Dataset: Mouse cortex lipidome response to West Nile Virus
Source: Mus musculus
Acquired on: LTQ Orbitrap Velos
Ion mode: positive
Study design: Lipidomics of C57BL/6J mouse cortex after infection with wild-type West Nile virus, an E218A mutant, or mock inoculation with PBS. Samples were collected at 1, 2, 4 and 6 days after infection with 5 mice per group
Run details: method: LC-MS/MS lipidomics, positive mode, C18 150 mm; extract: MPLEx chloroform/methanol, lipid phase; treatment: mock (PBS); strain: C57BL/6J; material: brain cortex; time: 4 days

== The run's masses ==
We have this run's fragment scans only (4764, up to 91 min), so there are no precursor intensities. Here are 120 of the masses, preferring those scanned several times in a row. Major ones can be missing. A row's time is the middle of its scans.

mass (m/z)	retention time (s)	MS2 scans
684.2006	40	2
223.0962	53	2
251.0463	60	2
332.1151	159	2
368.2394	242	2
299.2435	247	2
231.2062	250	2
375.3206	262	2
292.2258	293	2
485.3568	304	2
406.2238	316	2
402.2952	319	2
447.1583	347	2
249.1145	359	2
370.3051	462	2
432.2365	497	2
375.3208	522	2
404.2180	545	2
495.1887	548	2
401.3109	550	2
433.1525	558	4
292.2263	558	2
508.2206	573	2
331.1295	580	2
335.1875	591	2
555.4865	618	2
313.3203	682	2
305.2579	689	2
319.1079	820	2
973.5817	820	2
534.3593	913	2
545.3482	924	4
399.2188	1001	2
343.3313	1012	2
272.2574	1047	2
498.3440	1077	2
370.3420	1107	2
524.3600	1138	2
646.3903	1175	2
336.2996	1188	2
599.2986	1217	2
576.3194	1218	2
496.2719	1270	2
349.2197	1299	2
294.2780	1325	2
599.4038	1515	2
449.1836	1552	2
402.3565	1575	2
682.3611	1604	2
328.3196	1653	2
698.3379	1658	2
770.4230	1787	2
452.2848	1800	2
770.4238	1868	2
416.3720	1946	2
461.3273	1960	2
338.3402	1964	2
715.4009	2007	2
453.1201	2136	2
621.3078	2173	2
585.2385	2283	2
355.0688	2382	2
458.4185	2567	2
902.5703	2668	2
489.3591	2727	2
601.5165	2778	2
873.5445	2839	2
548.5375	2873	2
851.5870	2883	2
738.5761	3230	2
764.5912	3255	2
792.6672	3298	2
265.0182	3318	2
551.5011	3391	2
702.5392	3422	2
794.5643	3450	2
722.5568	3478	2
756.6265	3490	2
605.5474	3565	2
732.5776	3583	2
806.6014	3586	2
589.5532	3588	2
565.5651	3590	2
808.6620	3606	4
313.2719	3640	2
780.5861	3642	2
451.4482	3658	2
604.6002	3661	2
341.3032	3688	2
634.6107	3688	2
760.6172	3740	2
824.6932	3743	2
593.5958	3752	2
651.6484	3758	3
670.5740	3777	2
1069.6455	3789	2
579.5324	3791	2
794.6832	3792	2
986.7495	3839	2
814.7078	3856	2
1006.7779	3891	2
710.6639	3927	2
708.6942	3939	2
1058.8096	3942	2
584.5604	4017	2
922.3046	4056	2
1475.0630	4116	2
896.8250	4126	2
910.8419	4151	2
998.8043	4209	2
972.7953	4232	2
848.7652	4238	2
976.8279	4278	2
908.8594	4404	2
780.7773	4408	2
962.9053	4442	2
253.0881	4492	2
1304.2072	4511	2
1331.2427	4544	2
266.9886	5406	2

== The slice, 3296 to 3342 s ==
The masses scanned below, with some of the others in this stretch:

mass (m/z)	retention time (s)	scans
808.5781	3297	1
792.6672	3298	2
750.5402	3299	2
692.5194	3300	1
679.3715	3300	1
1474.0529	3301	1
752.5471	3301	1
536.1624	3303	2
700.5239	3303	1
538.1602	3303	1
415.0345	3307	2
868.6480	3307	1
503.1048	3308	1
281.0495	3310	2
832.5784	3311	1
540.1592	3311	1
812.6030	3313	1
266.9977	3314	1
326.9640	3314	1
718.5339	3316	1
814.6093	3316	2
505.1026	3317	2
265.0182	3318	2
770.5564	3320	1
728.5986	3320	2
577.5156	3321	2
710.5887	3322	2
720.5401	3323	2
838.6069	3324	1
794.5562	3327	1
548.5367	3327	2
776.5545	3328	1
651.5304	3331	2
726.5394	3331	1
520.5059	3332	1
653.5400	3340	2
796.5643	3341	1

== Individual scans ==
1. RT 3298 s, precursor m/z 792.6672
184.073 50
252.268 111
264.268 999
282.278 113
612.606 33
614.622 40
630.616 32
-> Tentatively the lipid HexCer 42:2;O2 (C48H91NO8, [M+H-H2O]+).
Peaks: 252.268: C17H34N+; 264.268: C18H34N+; 282.278: C18H36NO+

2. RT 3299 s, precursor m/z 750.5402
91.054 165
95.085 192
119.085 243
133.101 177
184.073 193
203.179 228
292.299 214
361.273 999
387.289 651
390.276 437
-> The ion is C43H77NO7P+. Class: Glycerophospholipids.
Peaks: 91.054: C7H7+; 95.085: C7H11+; 119.085: C9H11+; 133.101: C10H13+; 184.073: C5H15NO4P+; 203.179: C15H23+; 292.299: C20H38N+; 361.273: C23H37O3+; 387.289: C25H39O3+; 390.276: C20H41NO4P+

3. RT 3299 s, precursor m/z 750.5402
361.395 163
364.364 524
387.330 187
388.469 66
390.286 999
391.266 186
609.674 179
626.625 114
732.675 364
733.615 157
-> The ion is C43H77NO7P+. This scan alone may not settle the call. Some main peaks are unassigned, so the spectrum may be mixed.

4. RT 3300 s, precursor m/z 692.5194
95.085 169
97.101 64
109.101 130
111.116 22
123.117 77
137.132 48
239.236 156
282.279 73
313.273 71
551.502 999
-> [M+H]+ of PE 32:0, C37H74NO8P (rule-based lipid annotation).
Peaks: 95.085: C7H11+; 97.101: C7H13+; 109.101: C8H13+; 123.117: C9H15+; 137.132: C10H17+; 239.236: C16H31O+; 282.279: C18H36NO+; 313.273: C19H37O3+; 551.502: C35H67O4+

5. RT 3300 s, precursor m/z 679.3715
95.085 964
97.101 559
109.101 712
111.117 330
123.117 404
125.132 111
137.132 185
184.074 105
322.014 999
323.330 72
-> Fragments with one fitting formula: 137.132 C10H17+, 125.132 C9H17+, 123.117 C9H15+, 111.117 C8H15+, 109.101 C8H13+, 97.101 C7H13+, 95.085 C7H11+. Formula: undetermined. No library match.

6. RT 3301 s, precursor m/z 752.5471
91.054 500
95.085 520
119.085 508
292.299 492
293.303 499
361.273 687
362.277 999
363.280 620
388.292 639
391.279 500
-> Best ion formula, uncertain: C43H77NO7P+. Class: Glycerophospholipids. What was isolated is the M+2 isotope of that ion.

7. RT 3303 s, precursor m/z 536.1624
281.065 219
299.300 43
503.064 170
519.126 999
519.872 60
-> Likely siloxane background ion. This scan alone may not settle the call.

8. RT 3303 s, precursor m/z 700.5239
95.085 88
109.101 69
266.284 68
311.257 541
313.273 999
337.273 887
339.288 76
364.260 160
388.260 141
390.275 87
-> Ion C39H75NO7P+, likely [M+H]+ of C39H74NO7P; structure open. Class: Glycerophospholipids.
Peaks: 95.085: C7H11+; 109.101: C8H13+; 266.284: C18H36N+; 311.257: C19H35O3+; 313.273: C19H37O3+; 337.273: C21H37O3+; 339.288: C21H39O3+; 364.260: C18H39NO4P+; 388.260: C20H39NO4P+; 390.275: C20H41NO4P+

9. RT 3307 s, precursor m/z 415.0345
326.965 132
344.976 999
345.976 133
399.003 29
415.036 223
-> Likely inorganic or metal-containing ion.

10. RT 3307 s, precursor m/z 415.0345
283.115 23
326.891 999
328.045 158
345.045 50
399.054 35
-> Likely inorganic or metal-containing ion. This scan alone may not settle the call.

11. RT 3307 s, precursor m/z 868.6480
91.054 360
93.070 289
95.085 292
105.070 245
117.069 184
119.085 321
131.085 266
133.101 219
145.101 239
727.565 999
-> Fragments with one fitting formula: 145.101 C11H13+, 133.101 C10H13+, 131.085 C10H11+, 119.085 C9H11+, 117.069 C9H9+, 105.070 C8H9+, 95.085 C7H11+, 93.070 C7H9+, 91.054 C7H7+. Commonly read as 91.054 (benzyl or tropylium), though other structures fit. Formula: undetermined. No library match.

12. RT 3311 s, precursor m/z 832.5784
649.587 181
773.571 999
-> Best ion formula, uncertain: C46H84NNaO8P+. Class: Glycerophospholipids. This scan alone may not settle the call.

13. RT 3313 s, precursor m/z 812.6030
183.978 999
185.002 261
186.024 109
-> Best ion formula, uncertain: C46H85NO8P+. What was isolated is the M+2 isotope of that ion.

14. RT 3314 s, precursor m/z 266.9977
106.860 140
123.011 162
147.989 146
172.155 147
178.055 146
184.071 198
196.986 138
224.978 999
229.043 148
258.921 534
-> Likely inorganic or metal-containing ion. This scan alone may not settle the call.

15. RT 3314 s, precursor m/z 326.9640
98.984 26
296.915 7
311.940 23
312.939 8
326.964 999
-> Likely inorganic or metal-containing ion. This scan alone may not settle the call.

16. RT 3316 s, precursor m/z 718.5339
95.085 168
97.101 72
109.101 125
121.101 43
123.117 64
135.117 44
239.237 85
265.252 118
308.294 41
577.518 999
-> [M+H]+ of PE 34:1, C39H76NO8P (rule-based lipid annotation).
Peaks: 95.085: C7H11+; 97.101: C7H13+; 109.101: C8H13+; 121.101: C9H13+; 123.117: C9H15+; 135.117: C10H15+; 239.237: C16H31O+; 265.252: C18H33O+; 308.294: C20H38NO+; 577.518: C37H69O4+

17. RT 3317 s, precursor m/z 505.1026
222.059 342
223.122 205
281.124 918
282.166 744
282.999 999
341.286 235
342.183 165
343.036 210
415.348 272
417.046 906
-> Likely siloxane background ion. This scan alone may not settle the call.

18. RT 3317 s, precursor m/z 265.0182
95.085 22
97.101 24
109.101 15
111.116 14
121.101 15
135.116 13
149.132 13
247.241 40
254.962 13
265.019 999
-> Formula: undetermined. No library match.

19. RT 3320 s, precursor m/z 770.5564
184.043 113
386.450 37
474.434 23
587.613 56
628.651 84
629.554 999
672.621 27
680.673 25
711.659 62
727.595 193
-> Best ion formula, uncertain: C43H79NO8P+. What was isolated is the M+2 isotope of that ion.

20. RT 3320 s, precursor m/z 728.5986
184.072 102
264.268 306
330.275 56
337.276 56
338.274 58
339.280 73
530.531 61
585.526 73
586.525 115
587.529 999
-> Level 3: HexCer 18:1;O2/18:0 | C42H81NO8 | [M+H]+. Double-bond positions are not determined.
Peaks: 264.268: C18H34N+; 530.531: C36H68NO+

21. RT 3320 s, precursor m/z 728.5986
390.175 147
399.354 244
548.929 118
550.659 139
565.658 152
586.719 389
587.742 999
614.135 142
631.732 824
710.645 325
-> Best ion formula, uncertain: C42H82NO8+. This scan alone may not settle the call. Some main peaks are unassigned, so the spectrum may be mixed.

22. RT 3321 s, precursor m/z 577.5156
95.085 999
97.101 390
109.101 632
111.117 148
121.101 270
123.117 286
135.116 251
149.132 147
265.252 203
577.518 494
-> The ion is C37H69O4+. Class: Glycerolipids.
Peaks: 95.085: C7H11+; 97.101: C7H13+; 109.101: C8H13+; 111.117: C8H15+; 121.101: C9H13+; 123.117: C9H15+; 135.116: C10H15+; 149.132: C11H17+; 265.252: C18H33O+; 577.518: precursor

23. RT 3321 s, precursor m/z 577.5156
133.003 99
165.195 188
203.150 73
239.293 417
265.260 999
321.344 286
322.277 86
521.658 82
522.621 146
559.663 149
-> The ion is C37H69O4+. This scan alone may not settle the call.

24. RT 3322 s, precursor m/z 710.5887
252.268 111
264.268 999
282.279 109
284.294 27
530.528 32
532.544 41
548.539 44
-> Ion C42H80NO7+, likely [M+H-H2O]+ of C42H81NO8; structure open. Class: Sphingolipids.
Peaks: 252.268: C17H34N+; 264.268: C18H34N+; 282.279: C18H36NO+; 532.544: C36H70NO+; 548.539: C36H70NO2+

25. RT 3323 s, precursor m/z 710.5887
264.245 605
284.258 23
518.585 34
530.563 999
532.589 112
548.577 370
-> Best ion formula, uncertain: C42H80NO7+. This scan alone may not settle the call.
Peaks: 530.563: C37H72N+; 548.577: C37H74NO+

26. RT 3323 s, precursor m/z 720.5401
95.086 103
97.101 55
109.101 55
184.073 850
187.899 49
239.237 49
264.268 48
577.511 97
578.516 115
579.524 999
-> Best ion formula, uncertain: C39H77NO8P+. What was isolated is the M+2 isotope of that ion.

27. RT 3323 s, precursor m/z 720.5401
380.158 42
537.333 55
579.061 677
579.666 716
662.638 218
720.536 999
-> Best ion formula, uncertain: C39H77NO8P+. What was isolated is the M+2 isotope of that ion.

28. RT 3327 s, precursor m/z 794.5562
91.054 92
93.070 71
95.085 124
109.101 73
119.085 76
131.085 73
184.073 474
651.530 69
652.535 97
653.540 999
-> Mass differences fit C2H8NO4P to 653.540. Fragments with one fitting formula: 131.085 C10H11+, 119.085 C9H11+, 109.101 C8H13+, 95.085 C7H11+, 93.070 C7H9+, 91.054 C7H7+. Formula: undetermined. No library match.

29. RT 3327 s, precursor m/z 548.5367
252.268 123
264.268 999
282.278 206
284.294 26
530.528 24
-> ceramide; Cer 18:1;O2/18:0; C36H71NO3; [M+H-H2O]+.
Peaks: 252.268: C17H34N+; 264.268: C18H34N+; 282.278: C18H36NO+

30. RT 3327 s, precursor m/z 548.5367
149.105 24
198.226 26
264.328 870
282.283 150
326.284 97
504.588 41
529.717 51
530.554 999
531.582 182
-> The ion is C36H70NO2+. This scan alone may not settle the call. Some main peaks are unassigned, so the spectrum may be mixed.

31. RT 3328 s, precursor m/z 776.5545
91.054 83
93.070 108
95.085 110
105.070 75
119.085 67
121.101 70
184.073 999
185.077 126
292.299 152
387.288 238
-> The ion is C45H79NO7P+. Class: Glycerophospholipids.
Peaks: 91.054: C7H7+; 93.070: C7H9+; 95.085: C7H11+; 105.070: C8H9+; 119.085: C9H11+; 121.101: C9H13+; 184.073: C5H15NO4P+; 292.299: C20H38N+; 387.288: C25H39O3+

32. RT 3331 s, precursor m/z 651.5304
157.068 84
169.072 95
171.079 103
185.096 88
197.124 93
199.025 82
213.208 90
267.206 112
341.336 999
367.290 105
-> The ion is C43H71O4+. This scan alone may not settle the call. Some main peaks are unassigned, so the spectrum may be mixed.

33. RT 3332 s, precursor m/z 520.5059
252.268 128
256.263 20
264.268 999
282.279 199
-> Cer 18:1;O2/16:0, C34H67NO3, [M+H-H2O]+; ceramide by its class-specific fragments.
Peaks: 252.268: C17H34N+; 264.268: C18H34N+; 282.279: C18H36NO+

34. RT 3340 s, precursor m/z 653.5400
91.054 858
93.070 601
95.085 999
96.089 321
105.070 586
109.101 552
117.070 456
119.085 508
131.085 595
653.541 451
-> Fragments with one fitting formula: 131.085 C10H11+, 119.085 C9H11+, 117.070 C9H9+, 109.101 C8H13+, 105.070 C8H9+, 95.085 C7H11+, 93.070 C7H9+, 91.054 C7H7+. Commonly read as 91.054 (benzyl or tropylium), though other structures fit. Formula: undetermined. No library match.

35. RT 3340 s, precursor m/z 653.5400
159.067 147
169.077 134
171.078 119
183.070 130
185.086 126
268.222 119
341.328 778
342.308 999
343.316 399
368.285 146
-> Best ion formula, uncertain: C43H71O4+. What was isolated is the M+2 isotope of that ion.

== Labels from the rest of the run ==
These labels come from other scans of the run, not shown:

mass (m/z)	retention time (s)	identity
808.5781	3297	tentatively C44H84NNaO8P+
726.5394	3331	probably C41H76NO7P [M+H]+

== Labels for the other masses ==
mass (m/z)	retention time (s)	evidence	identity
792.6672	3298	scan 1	tentatively HexCer 42:2;O2, C48H91NO8 [M+H-H2O]+
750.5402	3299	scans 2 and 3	C43H77NO7P+
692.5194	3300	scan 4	PE 32:0, C37H74NO8P [M+H]+
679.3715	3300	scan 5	unlabelled
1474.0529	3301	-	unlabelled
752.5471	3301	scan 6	perhaps an isotope peak of C43H77NO7P+
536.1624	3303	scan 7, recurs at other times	probably a siloxane background ion (perhaps background, or a peak's tail)
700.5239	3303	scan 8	probably C39H74NO7P [M+H]+
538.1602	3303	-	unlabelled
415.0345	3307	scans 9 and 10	probably an inorganic or metal-containing ion
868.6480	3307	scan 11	unlabelled
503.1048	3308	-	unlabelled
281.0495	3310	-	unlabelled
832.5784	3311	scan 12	tentatively C46H84NNaO8P+
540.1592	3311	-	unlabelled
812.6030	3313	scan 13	perhaps an isotope peak of C46H85NO8P+
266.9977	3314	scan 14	probably an inorganic or metal-containing ion
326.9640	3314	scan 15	probably an inorganic or metal-containing ion
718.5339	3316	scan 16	PE 34:1, C39H76NO8P [M+H]+
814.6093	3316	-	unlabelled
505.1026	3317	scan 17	probably a siloxane background ion
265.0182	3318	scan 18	unlabelled
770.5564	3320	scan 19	perhaps an isotope peak of C43H79NO8P+
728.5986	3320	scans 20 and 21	HexCer 18:1;O2/18:0, C42H81NO8 [M+H]+
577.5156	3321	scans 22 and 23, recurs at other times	C37H69O4+ (perhaps background, or a peak's tail)
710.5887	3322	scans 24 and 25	probably C42H81NO8 [M+H-H2O]+
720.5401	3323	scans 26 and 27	perhaps an isotope peak of C39H77NO8P+
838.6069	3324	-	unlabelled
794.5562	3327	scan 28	unlabelled
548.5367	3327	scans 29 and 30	Cer 18:1;O2/18:0, C36H71NO3 [M+H-H2O]+
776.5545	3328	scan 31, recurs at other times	C45H79NO7P+ (perhaps background, or a peak's tail)
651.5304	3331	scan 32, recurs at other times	probably C43H71O4+ (the spectrum may be mixed) (perhaps background, or a peak's tail)
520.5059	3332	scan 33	Cer 18:1;O2/16:0, C34H67NO3 [M+H-H2O]+
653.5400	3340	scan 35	perhaps an isotope peak of C43H71O4+
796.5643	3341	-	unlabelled